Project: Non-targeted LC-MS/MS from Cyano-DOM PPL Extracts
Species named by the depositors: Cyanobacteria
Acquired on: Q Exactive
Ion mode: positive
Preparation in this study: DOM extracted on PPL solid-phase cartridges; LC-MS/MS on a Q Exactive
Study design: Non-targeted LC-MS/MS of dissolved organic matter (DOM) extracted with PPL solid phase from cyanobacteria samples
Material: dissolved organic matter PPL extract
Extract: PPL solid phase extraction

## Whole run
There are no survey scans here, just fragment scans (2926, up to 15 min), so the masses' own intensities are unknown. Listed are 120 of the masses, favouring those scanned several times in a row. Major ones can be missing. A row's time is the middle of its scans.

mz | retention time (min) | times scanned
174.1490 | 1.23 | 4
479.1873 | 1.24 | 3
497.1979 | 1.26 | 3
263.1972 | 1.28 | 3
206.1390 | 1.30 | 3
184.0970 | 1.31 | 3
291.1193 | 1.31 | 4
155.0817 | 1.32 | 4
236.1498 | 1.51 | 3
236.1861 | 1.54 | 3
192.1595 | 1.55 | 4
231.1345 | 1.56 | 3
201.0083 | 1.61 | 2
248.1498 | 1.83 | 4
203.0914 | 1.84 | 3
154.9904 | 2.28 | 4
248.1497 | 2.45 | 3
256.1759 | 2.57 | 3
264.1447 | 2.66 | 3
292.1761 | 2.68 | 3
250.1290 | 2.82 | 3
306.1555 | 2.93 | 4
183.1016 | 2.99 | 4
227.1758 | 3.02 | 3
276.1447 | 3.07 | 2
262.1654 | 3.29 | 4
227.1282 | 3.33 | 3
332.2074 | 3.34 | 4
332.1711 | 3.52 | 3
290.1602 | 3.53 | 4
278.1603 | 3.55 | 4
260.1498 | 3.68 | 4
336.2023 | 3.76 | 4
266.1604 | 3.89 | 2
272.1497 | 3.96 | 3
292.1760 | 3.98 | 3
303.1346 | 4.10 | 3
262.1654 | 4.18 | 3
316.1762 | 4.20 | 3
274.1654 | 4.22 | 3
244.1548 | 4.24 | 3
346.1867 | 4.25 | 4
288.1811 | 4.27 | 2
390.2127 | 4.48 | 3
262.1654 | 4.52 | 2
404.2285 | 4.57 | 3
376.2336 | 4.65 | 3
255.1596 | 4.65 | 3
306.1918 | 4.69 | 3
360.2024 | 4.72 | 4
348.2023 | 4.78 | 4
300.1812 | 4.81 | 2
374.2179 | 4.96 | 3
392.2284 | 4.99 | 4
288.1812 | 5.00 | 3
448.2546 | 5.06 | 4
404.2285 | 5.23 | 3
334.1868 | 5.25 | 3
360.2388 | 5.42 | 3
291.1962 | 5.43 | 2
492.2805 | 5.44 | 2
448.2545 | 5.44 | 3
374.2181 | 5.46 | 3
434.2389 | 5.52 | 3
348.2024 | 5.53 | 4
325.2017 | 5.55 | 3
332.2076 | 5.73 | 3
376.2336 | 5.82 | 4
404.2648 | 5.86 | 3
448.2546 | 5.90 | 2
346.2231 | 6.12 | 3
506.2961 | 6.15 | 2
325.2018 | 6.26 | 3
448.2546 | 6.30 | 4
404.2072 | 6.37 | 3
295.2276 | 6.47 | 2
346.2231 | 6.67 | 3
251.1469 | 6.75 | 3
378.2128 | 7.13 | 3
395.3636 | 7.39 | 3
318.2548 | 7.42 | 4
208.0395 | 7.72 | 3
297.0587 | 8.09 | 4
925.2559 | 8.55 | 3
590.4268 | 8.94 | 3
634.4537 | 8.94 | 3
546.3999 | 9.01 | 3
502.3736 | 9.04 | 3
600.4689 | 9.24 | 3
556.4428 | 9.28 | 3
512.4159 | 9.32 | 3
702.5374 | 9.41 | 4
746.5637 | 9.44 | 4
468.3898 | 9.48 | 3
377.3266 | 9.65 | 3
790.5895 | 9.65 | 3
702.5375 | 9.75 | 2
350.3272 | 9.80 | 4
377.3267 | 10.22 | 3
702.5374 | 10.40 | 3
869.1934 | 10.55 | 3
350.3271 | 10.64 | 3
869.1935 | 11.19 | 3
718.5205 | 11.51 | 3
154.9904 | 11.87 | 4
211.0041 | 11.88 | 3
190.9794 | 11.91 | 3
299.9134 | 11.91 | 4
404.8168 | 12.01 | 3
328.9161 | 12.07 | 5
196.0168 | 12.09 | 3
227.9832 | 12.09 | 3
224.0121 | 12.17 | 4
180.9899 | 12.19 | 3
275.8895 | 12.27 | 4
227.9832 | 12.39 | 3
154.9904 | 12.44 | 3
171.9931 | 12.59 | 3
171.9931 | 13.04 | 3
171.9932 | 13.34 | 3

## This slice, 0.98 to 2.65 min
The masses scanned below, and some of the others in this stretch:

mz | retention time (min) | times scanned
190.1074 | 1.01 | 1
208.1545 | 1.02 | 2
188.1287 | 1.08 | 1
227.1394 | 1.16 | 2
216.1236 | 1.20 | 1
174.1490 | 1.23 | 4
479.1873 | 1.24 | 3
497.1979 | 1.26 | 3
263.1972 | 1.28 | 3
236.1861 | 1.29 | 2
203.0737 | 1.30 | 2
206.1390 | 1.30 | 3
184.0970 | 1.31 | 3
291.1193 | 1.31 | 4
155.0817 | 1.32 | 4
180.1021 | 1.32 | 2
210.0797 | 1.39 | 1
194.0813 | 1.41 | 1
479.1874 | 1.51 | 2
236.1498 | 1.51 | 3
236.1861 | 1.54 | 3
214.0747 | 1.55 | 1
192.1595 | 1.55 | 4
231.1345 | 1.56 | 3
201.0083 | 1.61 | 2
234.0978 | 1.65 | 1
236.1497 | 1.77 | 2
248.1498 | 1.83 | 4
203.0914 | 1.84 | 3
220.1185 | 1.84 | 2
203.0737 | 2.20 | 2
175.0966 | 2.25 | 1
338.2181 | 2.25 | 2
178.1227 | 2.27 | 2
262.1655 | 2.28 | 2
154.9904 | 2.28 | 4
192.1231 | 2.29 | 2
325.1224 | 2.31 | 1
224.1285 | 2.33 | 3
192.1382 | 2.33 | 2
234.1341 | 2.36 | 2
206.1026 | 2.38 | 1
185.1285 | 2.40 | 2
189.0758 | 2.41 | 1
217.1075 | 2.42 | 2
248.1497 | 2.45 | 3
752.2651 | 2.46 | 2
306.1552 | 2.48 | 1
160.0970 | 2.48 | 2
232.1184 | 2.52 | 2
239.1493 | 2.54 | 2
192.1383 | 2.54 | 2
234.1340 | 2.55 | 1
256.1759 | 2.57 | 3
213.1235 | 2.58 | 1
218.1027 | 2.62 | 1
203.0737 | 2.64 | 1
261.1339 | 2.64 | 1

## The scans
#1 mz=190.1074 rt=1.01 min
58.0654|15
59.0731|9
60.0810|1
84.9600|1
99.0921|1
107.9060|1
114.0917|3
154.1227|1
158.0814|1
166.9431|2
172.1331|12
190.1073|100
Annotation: The ion is C8H16NO4+. Likely class: Carboxylic acids and derivatives.
Annotated peaks:
190.1073: precursor
158.0814: C7H12NO3+
114.0917: C6H12NO+
60.0810: C3H10N+
58.0654: C3H8N+

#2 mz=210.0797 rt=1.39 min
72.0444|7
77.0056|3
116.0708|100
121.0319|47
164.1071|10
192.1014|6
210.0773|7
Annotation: Ion C7H16NO4S+, likely [M+H]+ of C7H15NO4S; structure open.
Annotated peaks:
210.0773: precursor
121.0319: C4H9O2S+
116.0708: C5H10NO2+
72.0444: C3H6NO+

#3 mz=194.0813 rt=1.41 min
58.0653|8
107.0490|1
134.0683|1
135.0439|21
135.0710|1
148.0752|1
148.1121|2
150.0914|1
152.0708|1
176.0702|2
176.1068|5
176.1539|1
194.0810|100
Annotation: The ion is C10H12NO3+.
Possible structures for C10H11NO3 [M+H]+ (probability):
Phenylacetylglycine, O=C(O)CNC(=O)Cc1ccccc1 (21%)
not listed (79%)
Annotated peaks:
194.0810: precursor
176.0702: C10H10NO2+
152.0708: C8H10NO2+
148.0752: C9H10NO+
135.0439: C8H7O2+
107.0490: C7H7O+
58.0653: C3H8N+

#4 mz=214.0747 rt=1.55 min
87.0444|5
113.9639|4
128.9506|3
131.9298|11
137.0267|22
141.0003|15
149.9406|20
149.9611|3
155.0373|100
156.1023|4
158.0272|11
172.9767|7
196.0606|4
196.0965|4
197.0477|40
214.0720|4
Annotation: Ion C6H16NO5S+, likely [M+NH4]+ of C6H12O5S; structure open.
Annotated peaks:
197.0477: C6H13O5S+
155.0373: C4H11O4S+
137.0267: C4H9O3S+
87.0444: C4H7O2+

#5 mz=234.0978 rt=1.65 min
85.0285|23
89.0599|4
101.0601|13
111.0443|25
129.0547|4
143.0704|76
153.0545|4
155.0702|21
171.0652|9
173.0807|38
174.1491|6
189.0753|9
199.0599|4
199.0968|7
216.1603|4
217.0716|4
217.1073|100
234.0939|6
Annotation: The ion is C9H16NO6+.
Annotated peaks:
217.0716: C9H13O6+
189.0753: C8H13O5+
173.0807: C8H13O4+
171.0652: C8H11O4+
155.0702: C8H11O3+
143.0704: C7H11O3+
129.0547: C6H9O3+
111.0443: C6H7O2+
101.0601: C5H9O2+
89.0599: C4H9O2+
85.0285: C4H5O2+

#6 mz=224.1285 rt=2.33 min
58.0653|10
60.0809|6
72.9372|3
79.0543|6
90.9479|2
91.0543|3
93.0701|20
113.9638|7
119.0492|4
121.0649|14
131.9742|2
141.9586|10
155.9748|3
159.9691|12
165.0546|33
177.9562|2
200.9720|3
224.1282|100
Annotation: The ion is C12H18NO3+.
Annotated peaks:
224.1282: precursor
165.0546: C9H9O3+
121.0649: C8H9O+
119.0492: C8H7O+
93.0701: C7H9+
91.0543: C7H7+
79.0543: C6H7+
60.0809: C3H10N+
58.0653: C3H8N+

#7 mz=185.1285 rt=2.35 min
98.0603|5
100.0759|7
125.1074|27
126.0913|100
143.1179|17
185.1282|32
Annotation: The ion is C9H17N2O2+.
Annotated peaks:
185.1282: precursor
143.1179: C7H15N2O+
126.0913: C7H12NO+
125.1074: C7H13N2+
100.0759: C5H10NO+
98.0603: C5H8NO+

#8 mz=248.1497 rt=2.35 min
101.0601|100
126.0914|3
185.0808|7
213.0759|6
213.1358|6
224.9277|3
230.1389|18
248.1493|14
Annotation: The ion is C11H22NO5+.
Annotated peaks:
248.1493: precursor
230.1389: C11H20NO4+
185.0808: C9H13O4+
101.0601: C5H9O2+

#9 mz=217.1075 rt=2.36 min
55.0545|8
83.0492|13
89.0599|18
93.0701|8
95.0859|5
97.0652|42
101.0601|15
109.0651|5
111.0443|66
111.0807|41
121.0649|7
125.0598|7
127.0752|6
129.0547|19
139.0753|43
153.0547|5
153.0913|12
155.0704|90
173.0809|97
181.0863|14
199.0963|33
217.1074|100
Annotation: The ion is C10H17O5+.
Annotated peaks:
217.1074: precursor
199.0963: C10H15O4+
181.0863: C10H13O3+
173.0809: C8H13O4+
155.0704: C8H11O3+
153.0913: C9H13O2+
153.0547: C8H9O3+
139.0753: C8H11O2+
129.0547: C6H9O3+
127.0752: C7H11O2+
125.0598: C7H9O2+
121.0649: C8H9O+
111.0807: C7H11O+
111.0443: C6H7O2+
109.0651: C7H9O+
101.0601: C5H9O2+
97.0652: C6H9O+
95.0859: C7H11+
93.0701: C7H9+
89.0599: C4H9O2+
83.0492: C5H7O+
55.0545: C4H7+

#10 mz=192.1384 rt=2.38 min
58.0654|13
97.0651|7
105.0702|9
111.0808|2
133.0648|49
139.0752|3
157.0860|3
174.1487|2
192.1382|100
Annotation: The ion is C12H18NO+.
Possible structures for C12H18NO [M]+ (probability):
(4-acetylphenyl)methyl-trimethylazanium, CC(=O)c1ccc(C[N+](C)(C)C)cc1 (40%)
trimethyl-(2-oxo-1-phenylpropyl)azanium, CC(=O)C(c1ccccc1)[N+](C)(C)C (4%)
not listed (56%)
Annotated peaks:
192.1382: precursor
133.0648: C9H9O+
111.0808: C7H11O+
105.0702: C8H9+
97.0651: C6H9O+
58.0654: C3H8N+

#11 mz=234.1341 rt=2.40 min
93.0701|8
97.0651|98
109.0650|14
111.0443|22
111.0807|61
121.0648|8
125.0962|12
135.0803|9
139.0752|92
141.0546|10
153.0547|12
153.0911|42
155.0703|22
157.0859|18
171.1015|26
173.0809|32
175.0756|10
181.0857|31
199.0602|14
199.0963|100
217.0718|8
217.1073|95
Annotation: Ion C10H20NO5+, likely [M+NH4]+ of C10H16O5; structure open.
Annotated peaks:
217.1073: C10H17O5+
199.0963: C10H15O4+
181.0857: C10H13O3+
173.0809: C8H13O4+
171.1015: C9H15O3+
157.0859: C8H13O3+
155.0703: C8H11O3+
153.0911: C9H13O2+
153.0547: C8H9O3+
141.0546: C7H9O3+
139.0752: C8H11O2+
135.0803: C9H11O+
125.0962: C8H13O+
121.0648: C8H9O+
111.0807: C7H11O+
111.0443: C6H7O2+
109.0650: C7H9O+
97.0651: C6H9O+
93.0701: C7H9+

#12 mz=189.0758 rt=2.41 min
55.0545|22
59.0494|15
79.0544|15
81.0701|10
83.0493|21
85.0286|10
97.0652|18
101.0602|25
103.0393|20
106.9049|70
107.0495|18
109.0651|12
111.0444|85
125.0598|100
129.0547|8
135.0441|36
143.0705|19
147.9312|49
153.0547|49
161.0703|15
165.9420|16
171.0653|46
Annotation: The ion is C8H13O5+.
Annotated peaks:
171.0653: C8H11O4+
153.0547: C8H9O3+
143.0705: C7H11O3+
135.0441: C8H7O2+
129.0547: C6H9O3+
125.0598: C7H9O2+
111.0444: C6H7O2+
109.0651: C7H9O+
107.0495: C7H7O+
103.0393: C4H7O3+
101.0602: C5H9O2+
97.0652: C6H9O+
85.0286: C4H5O2+
83.0493: C5H7O+
81.0701: C6H9+
79.0544: C6H7+
59.0494: C3H7O+
55.0545: C4H7+

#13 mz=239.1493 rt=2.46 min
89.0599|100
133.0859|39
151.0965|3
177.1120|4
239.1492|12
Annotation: The ion is C10H23O6+. Likely class: Organooxygen compounds. Possibly formed in the source.
Annotated peaks:
239.1492: precursor
177.1120: C8H17O4+
133.0859: C6H13O3+
89.0599: C4H9O2+

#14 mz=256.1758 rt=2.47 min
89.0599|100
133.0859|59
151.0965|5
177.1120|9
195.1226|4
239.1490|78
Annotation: pentaethylene glycol, OCCOCCOCCOCCOCCO; C10H22O6, [M+NH4]+. No standard was run. Likely class: Organooxygen compounds.
Possible structures for C10H22O6 [M+NH4]+ (probability):
pentaethylene glycol, OCCOCCOCCOCCOCCO (91%)
not listed (9%)
Annotated peaks:
239.1490: C10H23O6+
177.1120: C8H17O4+
151.0965: C6H15O4+
133.0859: C6H13O3+
89.0599: C4H9O2+

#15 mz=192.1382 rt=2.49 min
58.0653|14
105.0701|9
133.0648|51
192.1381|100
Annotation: The ion is C12H18NO+.
Annotated peaks:
192.1381: precursor
133.0648: C9H9O+
105.0701: C8H9+
58.0653: C3H8N+

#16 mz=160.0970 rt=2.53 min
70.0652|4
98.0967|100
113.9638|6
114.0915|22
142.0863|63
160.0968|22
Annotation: Ion C7H14NO3+, likely [M+H]+ of C7H13NO3; structure open.
Possible structures for C7H13NO3 [M+H]+ (probability):
7-amino-3-oxoheptanoic acid, NCCCCC(=O)CC(=O)O (10%)
not listed (90%)
Annotated peaks:
160.0968: precursor
142.0863: C7H12NO2+
114.0915: C6H12NO+
98.0967: C6H12N+

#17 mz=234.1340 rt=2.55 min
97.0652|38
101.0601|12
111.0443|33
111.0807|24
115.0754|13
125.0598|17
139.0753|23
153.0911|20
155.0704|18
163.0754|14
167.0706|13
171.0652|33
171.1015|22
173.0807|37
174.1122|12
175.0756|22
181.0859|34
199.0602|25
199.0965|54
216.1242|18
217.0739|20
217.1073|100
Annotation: Ion C10H20NO5+, likely [M+NH4]+ of C10H16O5; structure open.
Annotated peaks:
217.1073: C10H17O5+
216.1242: C10H18NO4+
199.0965: C10H15O4+
181.0859: C10H13O3+
174.1122: C8H16NO3+
173.0807: C8H13O4+
171.1015: C9H15O3+
171.0652: C8H11O4+
167.0706: C9H11O3+
163.0754: C10H11O2+
155.0704: C8H11O3+
153.0911: C9H13O2+
139.0753: C8H11O2+
125.0598: C7H9O2+
115.0754: C6H11O2+
111.0807: C7H11O+
111.0443: C6H7O2+
101.0601: C5H9O2+
97.0652: C6H9O+

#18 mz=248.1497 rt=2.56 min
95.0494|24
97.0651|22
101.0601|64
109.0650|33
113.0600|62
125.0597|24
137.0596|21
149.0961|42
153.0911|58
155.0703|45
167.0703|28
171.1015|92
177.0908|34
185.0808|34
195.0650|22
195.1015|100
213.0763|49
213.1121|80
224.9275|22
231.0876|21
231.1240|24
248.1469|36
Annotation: Ion C11H22NO5+, likely [M+NH4]+ of C11H18O5; structure open.
Annotated peaks:
248.1469: precursor
231.1240: C11H19O5+
213.1121: C11H17O4+
195.1015: C11H15O3+
185.0808: C9H13O4+
177.0908: C11H13O2+
171.1015: C9H15O3+
167.0703: C9H11O3+
155.0703: C8H11O3+
153.0911: C9H13O2+
149.0961: C10H13O+
137.0596: C8H9O2+
125.0597: C7H9O2+
113.0600: C6H9O2+
109.0650: C7H9O+
101.0601: C5H9O2+
97.0651: C6H9O+
95.0494: C6H7O+

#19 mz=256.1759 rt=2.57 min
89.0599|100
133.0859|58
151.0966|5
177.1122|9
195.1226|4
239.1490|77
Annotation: pentaethylene glycol, OCCOCCOCCOCCOCCO; C10H22O6, [M+NH4]+. No standard was run. Likely class: Organooxygen compounds.
Possible structures for C10H22O6 [M+NH4]+ (probability):
pentaethylene glycol, OCCOCCOCCOCCOCCO (91%)
not listed (9%)
Annotated peaks:
239.1490: C10H23O6+
195.1226: C8H19O5+
177.1122: C8H17O4+
151.0966: C6H15O4+
133.0859: C6H13O3+
89.0599: C4H9O2+

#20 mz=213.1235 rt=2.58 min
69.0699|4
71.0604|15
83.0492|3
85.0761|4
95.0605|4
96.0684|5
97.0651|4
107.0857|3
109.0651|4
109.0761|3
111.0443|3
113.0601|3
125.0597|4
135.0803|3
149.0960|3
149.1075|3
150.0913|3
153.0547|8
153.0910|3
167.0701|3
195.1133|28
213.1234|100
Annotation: Ion formula probably C10H17N2O3+.
Annotated peaks:
213.1234: precursor
195.1133: C10H15N2O2+
167.0701: C9H11O3+
153.0910: C9H13O2+
153.0547: C8H9O3+
150.0913: C9H12NO+
149.1075: C9H13N2+
135.0803: C9H11O+
125.0597: C7H9O2+
113.0601: C6H9O2+
111.0443: C6H7O2+
109.0761: C6H9N2+
109.0651: C7H9O+
107.0857: C8H11+
97.0651: C6H9O+
95.0605: C5H7N2+
85.0761: C4H9N2+
83.0492: C5H7O+
71.0604: C3H7N2+
69.0699: C5H9+

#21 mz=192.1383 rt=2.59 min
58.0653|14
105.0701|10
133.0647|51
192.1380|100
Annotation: The ion is C12H18NO+.
Annotated peaks:
192.1380: precursor
133.0647: C9H9O+
105.0701: C8H9+
58.0653: C3H8N+

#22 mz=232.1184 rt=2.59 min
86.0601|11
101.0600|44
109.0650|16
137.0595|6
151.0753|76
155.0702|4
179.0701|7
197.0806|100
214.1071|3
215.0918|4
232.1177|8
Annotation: The ion is C10H18NO5+.
Annotated peaks:
232.1177: precursor
197.0806: C10H13O4+
179.0701: C10H11O3+
151.0753: C9H11O2+
137.0595: C8H9O2+
109.0650: C7H9O+
101.0600: C5H9O2+
86.0601: C4H8NO+

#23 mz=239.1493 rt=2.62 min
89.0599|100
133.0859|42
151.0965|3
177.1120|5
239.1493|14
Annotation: Appears at about the same time as scan 14, and the two masses fit one molecule, C10H22O6, as [M+NH4]+ there and [M+H]+ here. That would make the ion C10H23O6+.
Annotated peaks:
239.1493: precursor
177.1120: C8H17O4+
133.0859: C6H13O3+
89.0599: C4H9O2+

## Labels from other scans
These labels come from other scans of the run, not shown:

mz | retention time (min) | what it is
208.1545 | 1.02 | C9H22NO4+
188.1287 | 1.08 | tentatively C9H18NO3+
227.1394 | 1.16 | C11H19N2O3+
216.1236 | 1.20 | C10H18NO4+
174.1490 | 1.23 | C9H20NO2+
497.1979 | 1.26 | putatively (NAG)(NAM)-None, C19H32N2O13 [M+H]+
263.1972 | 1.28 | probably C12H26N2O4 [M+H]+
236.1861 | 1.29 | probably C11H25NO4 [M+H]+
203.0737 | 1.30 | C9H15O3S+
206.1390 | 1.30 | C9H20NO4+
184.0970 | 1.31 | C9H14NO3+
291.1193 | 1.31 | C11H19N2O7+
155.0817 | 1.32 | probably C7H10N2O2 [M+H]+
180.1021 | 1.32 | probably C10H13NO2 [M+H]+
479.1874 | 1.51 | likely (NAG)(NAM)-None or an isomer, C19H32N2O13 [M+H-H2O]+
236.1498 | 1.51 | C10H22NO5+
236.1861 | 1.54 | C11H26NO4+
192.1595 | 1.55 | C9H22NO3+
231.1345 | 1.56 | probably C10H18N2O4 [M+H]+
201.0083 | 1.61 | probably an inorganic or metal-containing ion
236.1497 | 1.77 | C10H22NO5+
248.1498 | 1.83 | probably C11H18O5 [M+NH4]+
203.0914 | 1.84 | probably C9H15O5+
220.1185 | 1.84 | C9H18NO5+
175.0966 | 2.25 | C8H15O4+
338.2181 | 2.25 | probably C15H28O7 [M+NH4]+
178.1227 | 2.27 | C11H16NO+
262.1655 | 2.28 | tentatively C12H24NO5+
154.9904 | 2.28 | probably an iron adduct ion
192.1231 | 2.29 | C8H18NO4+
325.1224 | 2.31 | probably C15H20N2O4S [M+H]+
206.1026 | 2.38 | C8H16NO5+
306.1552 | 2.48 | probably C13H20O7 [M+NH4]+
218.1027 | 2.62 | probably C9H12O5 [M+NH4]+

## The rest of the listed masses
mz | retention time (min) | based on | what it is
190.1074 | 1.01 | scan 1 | C8H16NO4+
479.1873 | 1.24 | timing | probably [M+H-H2O]+ of the molecule that gives 497.1979 (putatively (NAG)(NAM)-None)
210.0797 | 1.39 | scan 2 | probably C7H15NO4S [M+H]+
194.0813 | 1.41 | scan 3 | C10H12NO3+
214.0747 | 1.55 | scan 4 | probably C6H12O5S [M+NH4]+
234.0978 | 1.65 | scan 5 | C9H16NO6+
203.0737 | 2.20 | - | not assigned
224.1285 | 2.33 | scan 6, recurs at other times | C12H18NO3+ (perhaps background, or a peak's tail)
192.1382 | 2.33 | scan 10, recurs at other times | C12H18NO+ (perhaps background, or a peak's tail)
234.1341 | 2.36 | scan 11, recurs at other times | probably C10H16O5 [M+NH4]+ (perhaps background, or a peak's tail)
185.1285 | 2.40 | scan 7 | C9H17N2O2+
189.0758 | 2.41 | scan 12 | C8H13O5+
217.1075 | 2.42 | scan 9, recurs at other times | C10H17O5+ (perhaps background, or a peak's tail)
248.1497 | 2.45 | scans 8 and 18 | probably C11H18O5 [M+NH4]+
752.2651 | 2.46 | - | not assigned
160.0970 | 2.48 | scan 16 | probably C7H13NO3 [M+H]+
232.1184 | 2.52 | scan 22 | C10H18NO5+
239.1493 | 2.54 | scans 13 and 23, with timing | probably [M+H]+ of the molecule that gives 256.1759 (pentaethylene glycol), usually a lab contaminant
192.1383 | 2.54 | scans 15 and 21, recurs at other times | C12H18NO+ (perhaps background, or a peak's tail)
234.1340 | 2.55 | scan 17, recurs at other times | probably C10H16O5 [M+NH4]+ (perhaps background, or a peak's tail)
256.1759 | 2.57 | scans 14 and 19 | pentaethylene glycol, C10H22O6 [M+NH4]+, usually a lab contaminant
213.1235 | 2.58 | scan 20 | tentatively C10H17N2O3+
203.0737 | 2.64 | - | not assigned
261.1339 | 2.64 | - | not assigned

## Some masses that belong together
- At 1.26 min, 2 masses probably come from one molecule, putatively (NAG)(NAM)-None (C19H32N2O13): 497.1979 [M+H]+ and 479.1873 [M+H-H2O]+.
- At 2.57 min, 2 masses probably come from one molecule, pentaethylene glycol (C10H22O6), usually a lab contaminant: 256.1759 [M+NH4]+ and 239.1493 [M+H]+.